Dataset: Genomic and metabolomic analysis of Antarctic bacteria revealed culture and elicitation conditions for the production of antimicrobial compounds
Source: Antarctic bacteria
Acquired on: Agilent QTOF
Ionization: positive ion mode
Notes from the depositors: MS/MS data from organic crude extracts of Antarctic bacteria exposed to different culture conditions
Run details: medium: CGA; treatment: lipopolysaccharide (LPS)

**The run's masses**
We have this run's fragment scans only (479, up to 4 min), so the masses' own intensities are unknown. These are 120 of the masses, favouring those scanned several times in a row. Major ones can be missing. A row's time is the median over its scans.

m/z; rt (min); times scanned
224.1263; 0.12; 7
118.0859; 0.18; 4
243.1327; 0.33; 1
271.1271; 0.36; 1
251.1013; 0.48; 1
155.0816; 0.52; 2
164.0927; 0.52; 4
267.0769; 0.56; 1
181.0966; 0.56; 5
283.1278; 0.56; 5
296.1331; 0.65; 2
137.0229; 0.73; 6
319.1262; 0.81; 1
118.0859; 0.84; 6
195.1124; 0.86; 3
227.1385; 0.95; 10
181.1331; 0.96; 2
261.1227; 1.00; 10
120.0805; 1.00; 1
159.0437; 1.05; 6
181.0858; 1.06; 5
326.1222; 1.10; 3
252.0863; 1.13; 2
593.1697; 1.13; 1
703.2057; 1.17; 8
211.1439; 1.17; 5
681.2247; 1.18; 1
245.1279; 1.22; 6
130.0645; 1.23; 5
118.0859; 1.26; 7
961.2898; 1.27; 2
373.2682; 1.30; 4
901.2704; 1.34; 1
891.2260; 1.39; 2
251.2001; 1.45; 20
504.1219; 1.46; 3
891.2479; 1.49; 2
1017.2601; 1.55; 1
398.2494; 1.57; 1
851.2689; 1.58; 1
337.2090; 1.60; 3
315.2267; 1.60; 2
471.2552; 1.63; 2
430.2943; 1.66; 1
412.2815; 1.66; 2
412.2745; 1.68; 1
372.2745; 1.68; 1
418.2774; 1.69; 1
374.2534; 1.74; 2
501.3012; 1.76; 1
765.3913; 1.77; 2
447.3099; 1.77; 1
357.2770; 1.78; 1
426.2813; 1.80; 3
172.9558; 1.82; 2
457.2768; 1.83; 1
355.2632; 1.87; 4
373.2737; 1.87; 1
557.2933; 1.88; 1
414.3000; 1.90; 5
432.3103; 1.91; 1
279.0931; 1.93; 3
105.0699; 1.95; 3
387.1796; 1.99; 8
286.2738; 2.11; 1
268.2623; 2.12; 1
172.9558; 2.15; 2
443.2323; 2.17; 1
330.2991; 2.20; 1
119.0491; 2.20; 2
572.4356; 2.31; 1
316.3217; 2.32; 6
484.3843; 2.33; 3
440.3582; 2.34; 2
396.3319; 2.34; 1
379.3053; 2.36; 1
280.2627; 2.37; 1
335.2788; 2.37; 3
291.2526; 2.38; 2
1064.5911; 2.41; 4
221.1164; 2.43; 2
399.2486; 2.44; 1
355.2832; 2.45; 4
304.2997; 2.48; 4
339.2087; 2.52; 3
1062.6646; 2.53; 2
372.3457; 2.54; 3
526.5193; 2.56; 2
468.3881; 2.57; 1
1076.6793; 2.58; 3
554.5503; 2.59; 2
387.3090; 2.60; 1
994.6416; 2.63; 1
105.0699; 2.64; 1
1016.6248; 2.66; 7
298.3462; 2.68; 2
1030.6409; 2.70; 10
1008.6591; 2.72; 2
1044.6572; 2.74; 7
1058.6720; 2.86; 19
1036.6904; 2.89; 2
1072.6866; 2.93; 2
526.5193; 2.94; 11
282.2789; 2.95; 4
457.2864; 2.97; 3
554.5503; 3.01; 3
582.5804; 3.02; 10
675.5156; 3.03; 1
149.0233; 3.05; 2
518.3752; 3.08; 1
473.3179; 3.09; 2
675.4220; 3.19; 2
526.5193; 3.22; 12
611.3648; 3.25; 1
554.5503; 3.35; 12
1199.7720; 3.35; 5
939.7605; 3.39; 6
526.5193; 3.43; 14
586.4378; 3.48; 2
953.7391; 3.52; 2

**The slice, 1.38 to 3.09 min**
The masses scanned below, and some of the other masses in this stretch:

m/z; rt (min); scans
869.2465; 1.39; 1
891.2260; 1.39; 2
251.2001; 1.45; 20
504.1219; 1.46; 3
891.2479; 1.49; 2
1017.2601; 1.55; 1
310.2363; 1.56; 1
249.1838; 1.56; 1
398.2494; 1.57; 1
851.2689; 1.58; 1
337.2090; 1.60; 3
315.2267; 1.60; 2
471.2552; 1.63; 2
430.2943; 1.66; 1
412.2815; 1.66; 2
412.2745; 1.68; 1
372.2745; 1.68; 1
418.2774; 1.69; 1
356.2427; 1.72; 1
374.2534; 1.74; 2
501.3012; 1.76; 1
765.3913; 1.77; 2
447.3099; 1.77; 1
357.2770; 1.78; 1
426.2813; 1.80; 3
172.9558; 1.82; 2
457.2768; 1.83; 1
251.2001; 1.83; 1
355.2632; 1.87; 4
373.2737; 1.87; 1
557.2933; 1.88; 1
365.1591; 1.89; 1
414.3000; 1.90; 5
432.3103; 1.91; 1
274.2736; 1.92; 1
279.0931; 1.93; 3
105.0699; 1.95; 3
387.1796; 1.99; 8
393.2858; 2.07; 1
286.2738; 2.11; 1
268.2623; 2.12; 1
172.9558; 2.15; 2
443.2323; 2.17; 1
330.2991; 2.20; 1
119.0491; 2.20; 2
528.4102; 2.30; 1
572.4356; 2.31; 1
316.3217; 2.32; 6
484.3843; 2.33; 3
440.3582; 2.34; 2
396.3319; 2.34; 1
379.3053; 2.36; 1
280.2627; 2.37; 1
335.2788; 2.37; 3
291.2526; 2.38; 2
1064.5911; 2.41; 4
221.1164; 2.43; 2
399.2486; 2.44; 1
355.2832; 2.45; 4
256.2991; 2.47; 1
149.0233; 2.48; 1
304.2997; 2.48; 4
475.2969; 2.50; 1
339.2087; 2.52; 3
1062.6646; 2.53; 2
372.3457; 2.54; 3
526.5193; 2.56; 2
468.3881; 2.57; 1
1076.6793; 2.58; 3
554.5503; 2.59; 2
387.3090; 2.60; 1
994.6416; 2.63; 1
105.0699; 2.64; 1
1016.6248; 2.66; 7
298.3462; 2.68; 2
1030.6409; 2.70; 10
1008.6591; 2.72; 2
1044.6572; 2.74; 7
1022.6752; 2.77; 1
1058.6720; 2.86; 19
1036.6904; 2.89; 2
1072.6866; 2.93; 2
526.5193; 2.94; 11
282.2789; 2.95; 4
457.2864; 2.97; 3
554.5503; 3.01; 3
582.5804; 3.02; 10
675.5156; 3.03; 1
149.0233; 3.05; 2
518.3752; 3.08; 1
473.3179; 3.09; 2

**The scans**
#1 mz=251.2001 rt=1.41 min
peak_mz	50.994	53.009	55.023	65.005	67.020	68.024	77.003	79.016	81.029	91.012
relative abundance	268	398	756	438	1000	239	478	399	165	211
Ion formula C16H27O2+; adduct and structure open. A better scan would help confirm this. Some main peaks are unassigned, so the spectrum may be mixed.

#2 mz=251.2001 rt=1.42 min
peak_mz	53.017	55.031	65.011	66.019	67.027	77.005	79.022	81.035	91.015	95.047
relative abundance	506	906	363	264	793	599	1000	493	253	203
Ion formula C16H27O2+; adduct and structure open. A better scan would help confirm this. Some main peaks are unassigned, so the spectrum may be mixed.

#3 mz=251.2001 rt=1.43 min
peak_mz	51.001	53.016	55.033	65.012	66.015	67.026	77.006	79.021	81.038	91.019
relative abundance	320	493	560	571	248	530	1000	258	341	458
Ion formula C16H27O2+; adduct and structure open. A better scan would help confirm this. Some main peaks are unassigned, so the spectrum may be mixed.

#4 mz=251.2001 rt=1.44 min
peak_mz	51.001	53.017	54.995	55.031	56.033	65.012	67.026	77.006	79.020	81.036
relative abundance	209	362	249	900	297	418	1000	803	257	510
Ion formula C16H27O2+; adduct and structure open. A better scan would help confirm this. Some main peaks are unassigned, so the spectrum may be mixed.

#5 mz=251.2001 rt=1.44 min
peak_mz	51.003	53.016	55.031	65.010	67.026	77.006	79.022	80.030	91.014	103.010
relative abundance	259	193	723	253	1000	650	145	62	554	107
Ion formula C16H27O2+; adduct and structure open. A better scan would help confirm this. Some main peaks are unassigned, so the spectrum may be mixed.

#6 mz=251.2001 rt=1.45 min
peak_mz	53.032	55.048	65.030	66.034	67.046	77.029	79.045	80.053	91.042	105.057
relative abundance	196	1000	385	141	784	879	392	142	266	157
Ion formula C16H27O2+; adduct and structure open. A better scan would help confirm this. Some main peaks are unassigned, so the spectrum may be mixed.

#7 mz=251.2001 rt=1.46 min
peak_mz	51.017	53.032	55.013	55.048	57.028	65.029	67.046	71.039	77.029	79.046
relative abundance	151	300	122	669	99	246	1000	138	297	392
Ion formula C16H27O2+; adduct and structure open. A better scan would help confirm this. Some main peaks are unassigned, so the spectrum may be mixed.

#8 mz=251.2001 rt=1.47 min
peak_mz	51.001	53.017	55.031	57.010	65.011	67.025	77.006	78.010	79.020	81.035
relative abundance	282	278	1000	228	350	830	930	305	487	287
Ion formula C16H27O2+; adduct and structure open. A better scan would help confirm this. Some main peaks are unassigned, so the spectrum may be mixed.

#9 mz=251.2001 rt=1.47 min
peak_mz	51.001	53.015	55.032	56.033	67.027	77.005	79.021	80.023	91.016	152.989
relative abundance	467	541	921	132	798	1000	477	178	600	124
Ion formula C16H27O2+; adduct and structure open. A better scan would help confirm this. Some main peaks are unassigned, so the spectrum may be mixed.

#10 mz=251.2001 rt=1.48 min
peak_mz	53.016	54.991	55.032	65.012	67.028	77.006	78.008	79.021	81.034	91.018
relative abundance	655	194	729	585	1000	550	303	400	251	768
Ion formula C16H27O2+; adduct and structure open. A better scan would help confirm this. Some main peaks are unassigned, so the spectrum may be mixed.

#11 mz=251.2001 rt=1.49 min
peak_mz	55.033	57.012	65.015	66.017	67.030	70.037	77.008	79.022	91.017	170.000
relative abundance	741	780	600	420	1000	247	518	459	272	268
Ion formula C16H27O2+; adduct and structure open. A better scan would help confirm this. Some main peaks are unassigned, so the spectrum may be mixed.

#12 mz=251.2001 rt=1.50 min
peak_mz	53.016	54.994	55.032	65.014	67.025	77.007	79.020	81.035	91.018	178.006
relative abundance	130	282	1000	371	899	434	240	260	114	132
Ion formula C16H27O2+; adduct and structure open. A better scan would help confirm this. Some main peaks are unassigned, so the spectrum may be mixed.

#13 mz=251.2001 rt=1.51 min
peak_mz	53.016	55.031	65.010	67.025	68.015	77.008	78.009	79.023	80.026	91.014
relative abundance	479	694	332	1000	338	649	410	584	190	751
Ion formula C16H27O2+; adduct and structure open. A better scan would help confirm this. Some main peaks are unassigned, so the spectrum may be mixed.

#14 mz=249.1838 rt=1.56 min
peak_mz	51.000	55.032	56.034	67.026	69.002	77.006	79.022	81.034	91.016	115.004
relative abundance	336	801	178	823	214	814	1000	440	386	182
Fragments with one fitting formula: 81.034 C5H5O+.

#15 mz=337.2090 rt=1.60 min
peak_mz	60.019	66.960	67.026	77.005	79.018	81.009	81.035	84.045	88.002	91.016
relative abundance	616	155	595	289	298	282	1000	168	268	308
Fragments with one fitting formula: 84.045 C4H6NO+, 79.018 C5H3O+.

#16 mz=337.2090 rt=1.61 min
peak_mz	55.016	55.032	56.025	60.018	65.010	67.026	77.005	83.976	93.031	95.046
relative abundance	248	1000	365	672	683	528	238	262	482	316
Fragments with one fitting formula: 55.016 C3H3O+.

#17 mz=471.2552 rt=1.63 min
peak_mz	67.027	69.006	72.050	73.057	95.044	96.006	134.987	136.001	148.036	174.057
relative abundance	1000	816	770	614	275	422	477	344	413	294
Ion formula probably C30H32N4Na+. Another ion of the same compound would help confirm this. Some main peaks are unassigned, so the spectrum may be mixed.

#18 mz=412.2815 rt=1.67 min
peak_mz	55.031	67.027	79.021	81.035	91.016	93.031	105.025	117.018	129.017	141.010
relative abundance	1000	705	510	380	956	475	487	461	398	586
Ion formula probably C26H38NO3+. Another ion of the same compound would help confirm this. Some main peaks are unassigned, so the spectrum may be mixed.

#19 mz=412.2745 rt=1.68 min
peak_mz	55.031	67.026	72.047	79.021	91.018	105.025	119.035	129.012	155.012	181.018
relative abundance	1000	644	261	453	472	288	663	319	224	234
Unassigned.

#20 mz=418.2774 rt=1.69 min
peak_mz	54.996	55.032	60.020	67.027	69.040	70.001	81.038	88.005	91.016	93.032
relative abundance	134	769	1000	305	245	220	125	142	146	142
Unknown.

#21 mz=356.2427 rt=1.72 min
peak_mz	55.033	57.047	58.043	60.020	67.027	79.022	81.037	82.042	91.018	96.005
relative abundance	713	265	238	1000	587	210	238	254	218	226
Ion formula probably C19H34NO5+. Another ion of the same compound would help confirm this.

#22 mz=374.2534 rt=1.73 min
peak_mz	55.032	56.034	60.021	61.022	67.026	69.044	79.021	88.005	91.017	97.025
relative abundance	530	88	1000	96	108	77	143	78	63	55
Ion formula C19H36NO6+; adduct and structure open. A better scan would help confirm this.

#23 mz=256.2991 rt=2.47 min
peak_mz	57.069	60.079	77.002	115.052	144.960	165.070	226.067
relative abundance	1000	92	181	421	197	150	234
Ion formula C17H38N+; adduct and structure open. Some main peaks are unassigned, so the spectrum may be mixed.

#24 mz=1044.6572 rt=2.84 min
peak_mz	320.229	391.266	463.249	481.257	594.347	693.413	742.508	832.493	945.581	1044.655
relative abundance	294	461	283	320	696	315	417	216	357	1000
Likely formula C52H91N7O13 ([M+Na]+, ion C52H91N7NaO13+).

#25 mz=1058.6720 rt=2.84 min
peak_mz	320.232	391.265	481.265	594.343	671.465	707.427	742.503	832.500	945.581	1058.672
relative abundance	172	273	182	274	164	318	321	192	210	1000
[M+Na]+ of C53H93N7O13; a weak lead is CC(C)CCCCCCCCCCC1OC(=O)C(CC(C)C)NC(=O)C(CC(C)C)NC(=O)C(CC(=O)O)NC(=O)C(C(C)C)NC(=O)C(CC(C)C)NC(=O)C(CC(C)C)NC(=O)C(CCC(=O)O)NC1=O or something close to it. Class: Peptidomimetics.

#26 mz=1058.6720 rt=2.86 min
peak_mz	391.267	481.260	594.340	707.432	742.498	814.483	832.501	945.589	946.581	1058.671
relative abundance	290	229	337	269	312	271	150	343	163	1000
[M+Na]+ of C53H93N7O13; a weak lead is CC(C)CCCCCCCCCCC1OC(=O)C(CC(C)C)NC(=O)C(CC(C)C)NC(=O)C(CC(=O)O)NC(=O)C(C(C)C)NC(=O)C(CC(C)C)NC(=O)C(CC(C)C)NC(=O)C(CCC(=O)O)NC1=O or something close to it.

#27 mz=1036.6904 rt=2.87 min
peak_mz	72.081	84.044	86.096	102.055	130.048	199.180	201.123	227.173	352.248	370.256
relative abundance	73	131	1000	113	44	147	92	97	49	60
Comes out with scan 25, and together they fit one molecule, C53H93N7O13, as [M+Na]+ there and [M+H]+ here. That would make the ion C53H94N7O13+.
Assigned peaks:
72.081: C4H10N+
84.044: C4H6NO+
86.096: C5H12N+
102.055: C4H8NO2+
199.180: C11H23N2O+
201.123: C9H17N2O3+

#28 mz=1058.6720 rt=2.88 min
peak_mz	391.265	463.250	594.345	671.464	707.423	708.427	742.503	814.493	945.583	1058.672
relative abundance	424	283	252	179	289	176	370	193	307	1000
[M+Na]+ of C53H93N7O13; a weak lead is CC(C)CCCCCCCCCCC1OC(=O)C(CC(C)C)NC(=O)C(CC(C)C)NC(=O)C(CC(=O)O)NC(=O)C(C(C)C)NC(=O)C(CC(C)C)NC(=O)C(CC(C)C)NC(=O)C(CCC(=O)O)NC1=O or something close to it.

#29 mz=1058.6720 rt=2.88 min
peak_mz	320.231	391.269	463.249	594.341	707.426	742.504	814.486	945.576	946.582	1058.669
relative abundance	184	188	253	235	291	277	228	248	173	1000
[M+Na]+ of C53H93N7O13; a weak lead is CC(C)CCCCCCCCCCC1OC(=O)C(CC(C)C)NC(=O)C(CC(C)C)NC(=O)C(CC(=O)O)NC(=O)C(C(C)C)NC(=O)C(CC(C)C)NC(=O)C(CC(C)C)NC(=O)C(CCC(=O)O)NC1=O or something close to it.

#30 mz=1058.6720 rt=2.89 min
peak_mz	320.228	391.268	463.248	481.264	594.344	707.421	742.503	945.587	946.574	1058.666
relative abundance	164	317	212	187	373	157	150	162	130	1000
[M+Na]+ of C53H93N7O13; a weak lead is CCCCCCCCCCCCCC1CC(=O)NC(CCC(=O)O)C(=O)NC(C(C)C)C(=O)NC(CC(C)C)C(=O)NC(C(C)C)C(=O)NC(CC(=O)O)C(=O)NC(CC(C)C)C(=O)NC(CC(C)C)C(=O)O1 or something close to it. Class: Peptidomimetics. A better scan would help confirm this.

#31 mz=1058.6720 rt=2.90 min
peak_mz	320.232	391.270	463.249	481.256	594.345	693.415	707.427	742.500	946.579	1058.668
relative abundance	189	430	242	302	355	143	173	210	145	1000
[M+Na]+ of C53H93N7O13; a weak lead is CCCCCCCCCCCCCC1CC(=O)NC(CCC(=O)O)C(=O)NC(C(C)C)C(=O)NC(CC(C)C)C(=O)NC(C(C)C)C(=O)NC(CC(=O)O)C(=O)NC(CC(C)C)C(=O)NC(CC(C)C)C(=O)O1 or something close to it. A better scan would help confirm this.

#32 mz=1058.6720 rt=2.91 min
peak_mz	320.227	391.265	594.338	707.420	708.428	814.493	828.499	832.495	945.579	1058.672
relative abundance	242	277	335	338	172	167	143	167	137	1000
Likely formula C53H93N7O13 ([M+Na]+, ion C53H93N7NaO13+). A better scan would help confirm this.
Structure candidates for C53H93N7O13 [M+Na]+, most likely first:
Surfactin C, CC(C)CCCCCCCCCC1CC(O)=NC(CCC(=O)O)C(O)=NC(CC(C)C)C(O)=NC(CC(C)C)C(O)=NC(C(C)C)C(O)=NC(CC(=O)O)C(O)=NC(CC(C)C)C(O)=NC(CC(C)C)C(=O)O1: 0.21
none of these: 0.79

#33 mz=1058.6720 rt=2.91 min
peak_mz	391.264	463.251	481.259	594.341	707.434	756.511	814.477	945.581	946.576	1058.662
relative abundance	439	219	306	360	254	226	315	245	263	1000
Likely formula C53H93N7O13 ([M+Na]+, ion C53H93N7NaO13+).
Structure candidates for C53H93N7O13 [M+Na]+, most likely first:
CC(C)CCCCCCCCCCC1OC(=O)C(CC(C)C)NC(=O)C(CC(C)C)NC(=O)C(CC(=O)O)NC(=O)C(C(C)C)NC(=O)C(CC(C)C)NC(=O)C(CC(C)C)NC(=O)C(CCC(=O)O)NC1=O: 0.08
CCCCCCCCCCCCC1CC(=O)NC(CCC(=O)O)C(=O)NC(CC(C)C)C(=O)NC(CC(C)C)C(=O)NC(C(C)C)C(=O)NC(CC(=O)O)C(=O)NC(CC(C)C)C(=O)NC(CC(C)C)C(=O)O1: 0.04
none of these: 0.88

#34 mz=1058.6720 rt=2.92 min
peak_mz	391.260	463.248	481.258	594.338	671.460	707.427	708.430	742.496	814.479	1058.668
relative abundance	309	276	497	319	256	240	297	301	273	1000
[M+Na]+ of C53H93N7O13; a weak lead is CCCCCCCCCCCCCC1CC(=O)NC(CCC(=O)O)C(=O)NC(C(C)C)C(=O)NC(CC(C)C)C(=O)NC(C(C)C)C(=O)NC(CC(=O)O)C(=O)NC(CC(C)C)C(=O)NC(CC(C)C)C(=O)O1 or something close to it.

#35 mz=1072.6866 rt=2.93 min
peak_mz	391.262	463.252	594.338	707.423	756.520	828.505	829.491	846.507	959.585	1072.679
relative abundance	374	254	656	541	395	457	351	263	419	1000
[M+Na]+ of C54H95N7O13; a weak lead is Surfactin D, CC(C)CCCCCCCCCCC1CC(=O)NC(CCC(=O)O)C(=O)NC(CC(C)C)C(=O)NC(CC(C)C)C(=O)NC(C(C)C)C(=O)NC(CC(=O)O)C(=O)NC(CC(C)C)C(=O)NC(CC(C)C)C(=O)O1 or something close to it.

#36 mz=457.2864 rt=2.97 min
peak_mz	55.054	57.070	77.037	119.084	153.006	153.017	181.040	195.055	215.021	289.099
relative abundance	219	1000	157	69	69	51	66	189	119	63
Likely formula C28H41O3P ([M+H]+, ion C28H42O3P+).
Assigned peaks:
55.054: C4H7+
57.070: C4H9+
77.037: C6H5+
119.084: C9H11+
289.099: C16H18O3P+

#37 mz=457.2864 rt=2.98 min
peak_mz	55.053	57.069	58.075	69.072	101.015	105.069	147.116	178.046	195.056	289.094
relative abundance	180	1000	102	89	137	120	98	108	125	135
Likely formula C28H41O3P ([M+H]+, ion C28H42O3P+).
Assigned peaks:
55.053: C4H7+
57.069: C4H9+
105.069: C8H9+
147.116: C11H15+

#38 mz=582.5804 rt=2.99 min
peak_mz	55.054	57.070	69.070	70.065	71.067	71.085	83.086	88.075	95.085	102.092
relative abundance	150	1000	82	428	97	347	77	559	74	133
Ranked ion formulas (unconfirmed): C37H76NO3+, score 0.66. If right, neutral C37H75NO3, [M+H]+. If C37H76NO3+: assigned ions: 102.092 C5H12NO+, 95.085 C7H11+, 88.075 C4H10NO+, 83.086 C6H11+, 71.085 C5H11+, 70.065 C4H8N+, 69.070 C5H9+, 57.070 C4H9+, 55.054 C4H7+.

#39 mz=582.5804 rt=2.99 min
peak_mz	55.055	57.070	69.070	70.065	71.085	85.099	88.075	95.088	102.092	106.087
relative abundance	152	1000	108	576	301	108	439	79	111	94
Ranked ion formulas (unconfirmed): C37H76NO3+, score 0.80. If right, neutral C37H75NO3, [M+H]+. If C37H76NO3+: fragments: 106.087 C4H12NO2+, 102.092 C5H12NO+, 88.075 C4H10NO+, 85.099 C6H13+, 71.085 C5H11+, 70.065 C4H8N+, 69.070 C5H9+, 57.070 C4H9+, 55.055 C4H7+.

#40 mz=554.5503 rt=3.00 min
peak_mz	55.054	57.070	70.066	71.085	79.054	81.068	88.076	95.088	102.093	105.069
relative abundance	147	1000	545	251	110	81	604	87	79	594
Ion formula probably C35H72NO3+. A better scan would help confirm this.
Assigned peaks:
55.054: C4H7+
57.070: C4H9+
71.085: C5H11+
79.054: C6H7+
81.068: C6H9+
105.069: C8H9+

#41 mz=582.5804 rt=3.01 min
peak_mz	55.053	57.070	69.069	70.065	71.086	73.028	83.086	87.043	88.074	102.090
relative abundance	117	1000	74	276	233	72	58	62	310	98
Ranked ion formulas (unconfirmed): C37H76NO3+, score 0.75. If right, neutral C37H75NO3, [M+H]+. If C37H76NO3+: assigned ions: 102.090 C5H12NO+, 88.074 C4H10NO+, 87.043 C4H7O2+, 83.086 C6H11+, 73.028 C3H5O2+, 71.086 C5H11+, 70.065 C4H8N+, 69.069 C5H9+, 57.070 C4H9+, 55.053 C4H7+.

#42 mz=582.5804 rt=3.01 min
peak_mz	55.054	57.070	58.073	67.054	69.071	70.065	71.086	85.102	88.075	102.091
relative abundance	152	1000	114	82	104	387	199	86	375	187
Ranked ion formulas (unconfirmed): C37H76NO3+, score 0.80. If right, neutral C37H75NO3, [M+H]+. If C37H76NO3+: peaks explained: 102.091 C5H12NO+, 88.075 C4H10NO+, 85.102 C6H13+, 71.086 C5H11+, 70.065 C4H8N+, 69.071 C5H9+, 67.054 C5H7+, 57.070 C4H9+, 55.054 C4H7+.

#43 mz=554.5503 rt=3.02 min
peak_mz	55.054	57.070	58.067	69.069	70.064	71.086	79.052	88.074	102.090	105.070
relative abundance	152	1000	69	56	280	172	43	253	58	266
Ion formula probably C35H72NO3+. A better scan would help confirm this.
Assigned peaks:
55.054: C4H7+
57.070: C4H9+
69.069: C5H9+
71.086: C5H11+
79.052: C6H7+
105.070: C8H9+

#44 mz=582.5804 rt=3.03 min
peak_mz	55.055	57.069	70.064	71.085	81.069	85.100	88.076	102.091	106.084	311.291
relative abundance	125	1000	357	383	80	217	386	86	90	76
Ranked ion formulas (unconfirmed): C37H76NO3+, score 0.78. If right, neutral C37H75NO3, [M+H]+. If C37H76NO3+: fragment formulas: 311.291 C20H39O2+, 102.091 C5H12NO+, 88.076 C4H10NO+, 85.100 C6H13+, 81.069 C6H9+, 71.085 C5H11+, 70.064 C4H8N+, 57.069 C4H9+, 55.055 C4H7+.

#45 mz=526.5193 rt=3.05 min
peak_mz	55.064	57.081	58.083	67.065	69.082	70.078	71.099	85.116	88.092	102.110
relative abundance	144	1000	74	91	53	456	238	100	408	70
Ion formula C33H68NO3+; adduct and structure open. A better scan would help confirm this. Some main peaks are unassigned, so the spectrum may be mixed.

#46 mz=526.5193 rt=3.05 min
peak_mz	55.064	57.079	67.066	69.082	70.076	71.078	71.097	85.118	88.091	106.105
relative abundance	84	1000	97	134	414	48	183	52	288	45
Ion formula C33H68NO3+; adduct and structure open. A better scan would help confirm this. Some main peaks are unassigned, so the spectrum may be mixed.

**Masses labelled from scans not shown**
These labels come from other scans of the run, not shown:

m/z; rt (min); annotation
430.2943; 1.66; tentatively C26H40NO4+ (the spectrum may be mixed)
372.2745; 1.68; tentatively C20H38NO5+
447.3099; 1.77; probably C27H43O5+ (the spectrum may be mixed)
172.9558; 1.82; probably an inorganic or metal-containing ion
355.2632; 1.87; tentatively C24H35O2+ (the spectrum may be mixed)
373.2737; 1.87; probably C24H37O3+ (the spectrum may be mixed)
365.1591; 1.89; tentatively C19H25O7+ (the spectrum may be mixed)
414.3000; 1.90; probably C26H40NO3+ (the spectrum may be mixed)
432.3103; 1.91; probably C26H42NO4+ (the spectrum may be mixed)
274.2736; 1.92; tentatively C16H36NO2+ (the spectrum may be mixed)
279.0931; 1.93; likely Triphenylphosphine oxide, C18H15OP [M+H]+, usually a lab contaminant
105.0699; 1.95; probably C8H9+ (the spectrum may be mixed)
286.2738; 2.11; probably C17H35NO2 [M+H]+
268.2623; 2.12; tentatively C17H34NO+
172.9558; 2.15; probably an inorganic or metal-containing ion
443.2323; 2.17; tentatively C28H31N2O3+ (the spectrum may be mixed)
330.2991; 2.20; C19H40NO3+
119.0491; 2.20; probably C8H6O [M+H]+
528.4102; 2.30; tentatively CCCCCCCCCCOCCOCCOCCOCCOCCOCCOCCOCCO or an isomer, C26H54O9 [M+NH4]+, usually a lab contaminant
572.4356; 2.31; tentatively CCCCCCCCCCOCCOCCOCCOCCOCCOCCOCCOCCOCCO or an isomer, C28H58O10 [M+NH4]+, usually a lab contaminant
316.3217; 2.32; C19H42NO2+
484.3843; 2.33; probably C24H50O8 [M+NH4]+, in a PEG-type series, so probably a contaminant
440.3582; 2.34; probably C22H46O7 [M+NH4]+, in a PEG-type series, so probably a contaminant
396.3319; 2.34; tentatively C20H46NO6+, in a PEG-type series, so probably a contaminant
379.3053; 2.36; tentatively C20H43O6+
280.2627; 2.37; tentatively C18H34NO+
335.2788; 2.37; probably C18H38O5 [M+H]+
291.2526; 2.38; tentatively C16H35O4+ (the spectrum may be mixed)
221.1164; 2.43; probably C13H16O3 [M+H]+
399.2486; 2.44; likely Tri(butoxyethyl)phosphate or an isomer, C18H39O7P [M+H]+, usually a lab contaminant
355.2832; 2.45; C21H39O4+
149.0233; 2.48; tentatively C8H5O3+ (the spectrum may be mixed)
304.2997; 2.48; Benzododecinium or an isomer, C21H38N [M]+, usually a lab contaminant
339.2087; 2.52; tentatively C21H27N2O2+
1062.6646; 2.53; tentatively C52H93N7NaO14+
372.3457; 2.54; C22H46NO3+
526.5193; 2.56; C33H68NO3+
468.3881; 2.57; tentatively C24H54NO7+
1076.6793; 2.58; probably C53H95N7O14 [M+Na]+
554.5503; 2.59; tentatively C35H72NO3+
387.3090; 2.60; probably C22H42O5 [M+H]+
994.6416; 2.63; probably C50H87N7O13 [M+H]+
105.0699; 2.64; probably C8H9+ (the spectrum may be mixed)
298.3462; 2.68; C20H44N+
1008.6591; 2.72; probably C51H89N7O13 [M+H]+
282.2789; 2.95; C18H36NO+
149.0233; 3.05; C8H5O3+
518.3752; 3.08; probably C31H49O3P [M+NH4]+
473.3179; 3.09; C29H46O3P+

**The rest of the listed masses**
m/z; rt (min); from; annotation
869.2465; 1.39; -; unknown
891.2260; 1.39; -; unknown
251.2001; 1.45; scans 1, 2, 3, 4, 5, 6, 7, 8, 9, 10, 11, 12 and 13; probably C16H27O2+ (the spectrum may be mixed)
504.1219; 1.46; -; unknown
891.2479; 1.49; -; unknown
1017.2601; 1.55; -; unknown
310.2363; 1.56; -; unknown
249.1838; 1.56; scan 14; unknown
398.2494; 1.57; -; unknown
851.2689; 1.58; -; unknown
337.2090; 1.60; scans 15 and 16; unknown
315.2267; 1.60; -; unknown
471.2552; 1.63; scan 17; tentatively C30H32N4Na+ (the spectrum may be mixed)
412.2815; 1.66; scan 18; tentatively C26H38NO3+ (the spectrum may be mixed)
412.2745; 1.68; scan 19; unknown
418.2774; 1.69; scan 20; unknown
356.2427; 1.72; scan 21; tentatively C19H34NO5+
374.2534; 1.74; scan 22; probably C19H36NO6+
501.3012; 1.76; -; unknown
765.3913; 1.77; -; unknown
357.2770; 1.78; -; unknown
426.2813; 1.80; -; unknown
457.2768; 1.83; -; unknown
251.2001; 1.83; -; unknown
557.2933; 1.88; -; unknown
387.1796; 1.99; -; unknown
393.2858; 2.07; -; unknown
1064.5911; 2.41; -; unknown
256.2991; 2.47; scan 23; probably C17H38N+ (the spectrum may be mixed)
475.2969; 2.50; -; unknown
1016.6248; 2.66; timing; probably [M+Na]+ of the molecule that gives 994.6416 (C50H87N7O13)
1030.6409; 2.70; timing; probably [M+Na]+ of the molecule that gives 1008.6591 (C51H89N7O13)
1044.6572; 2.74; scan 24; probably C52H91N7O13 [M+Na]+
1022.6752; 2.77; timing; probably [M+H]+ of the molecule that gives 1044.6572 (C52H91N7O13)
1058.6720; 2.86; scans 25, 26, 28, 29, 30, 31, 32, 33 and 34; tentatively CC(C)CCCCCCCCCCC1OC(=O)C(CC(C)C)NC(=O)C(CC(C)C)NC(=O)C(CC(=O)O)NC(=O)C(C(C)C)NC(=O)C(CC(C)C)NC(=O)C(CC(C)C)NC(=O)C(CCC(=O)O)NC1=O or an isomer, C53H93N7O13 [M+Na]+
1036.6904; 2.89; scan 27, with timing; probably [M+H]+ of the molecule that gives 1058.6720 (C53H93N7O13)
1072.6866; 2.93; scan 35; tentatively Surfactin D or an isomer, C54H95N7O13 [M+Na]+
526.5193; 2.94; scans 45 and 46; probably C33H68NO3+ (the spectrum may be mixed)
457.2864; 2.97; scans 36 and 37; probably C28H41O3P [M+H]+
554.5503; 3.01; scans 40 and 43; tentatively C35H72NO3+
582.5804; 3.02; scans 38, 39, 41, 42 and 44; unknown
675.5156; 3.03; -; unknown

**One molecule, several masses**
- At 2.63 min, 2 masses probably come from one molecule, C50H87N7O13: 994.6416 [M+H]+ and 1016.6248 [M+Na]+.
- At 2.72 min, 2 masses probably come from one molecule, C51H89N7O13: 1008.6591 [M+H]+ and 1030.6409 [M+Na]+.
- At 2.74 min, 2 masses probably come from one molecule, C52H91N7O13: 1044.6572 [M+Na]+ and 1022.6752 [M+H]+.
- At 2.86 min, 2 masses probably come from one molecule, tentatively CC(C)CCCCCCCCCCC1OC(=O)C(CC(C)C)NC(=O)C(CC(C)C)NC(=O)C(CC(=O)O)NC(=O)C(C(C)C)NC(=O)C(CC(C)C)NC(=O)C(CC(C)C)NC(=O)C(CCC(=O)O)NC1=O or an isomer (C53H93N7O13): 1058.6720 [M+Na]+ and 1036.6904 [M+H]+.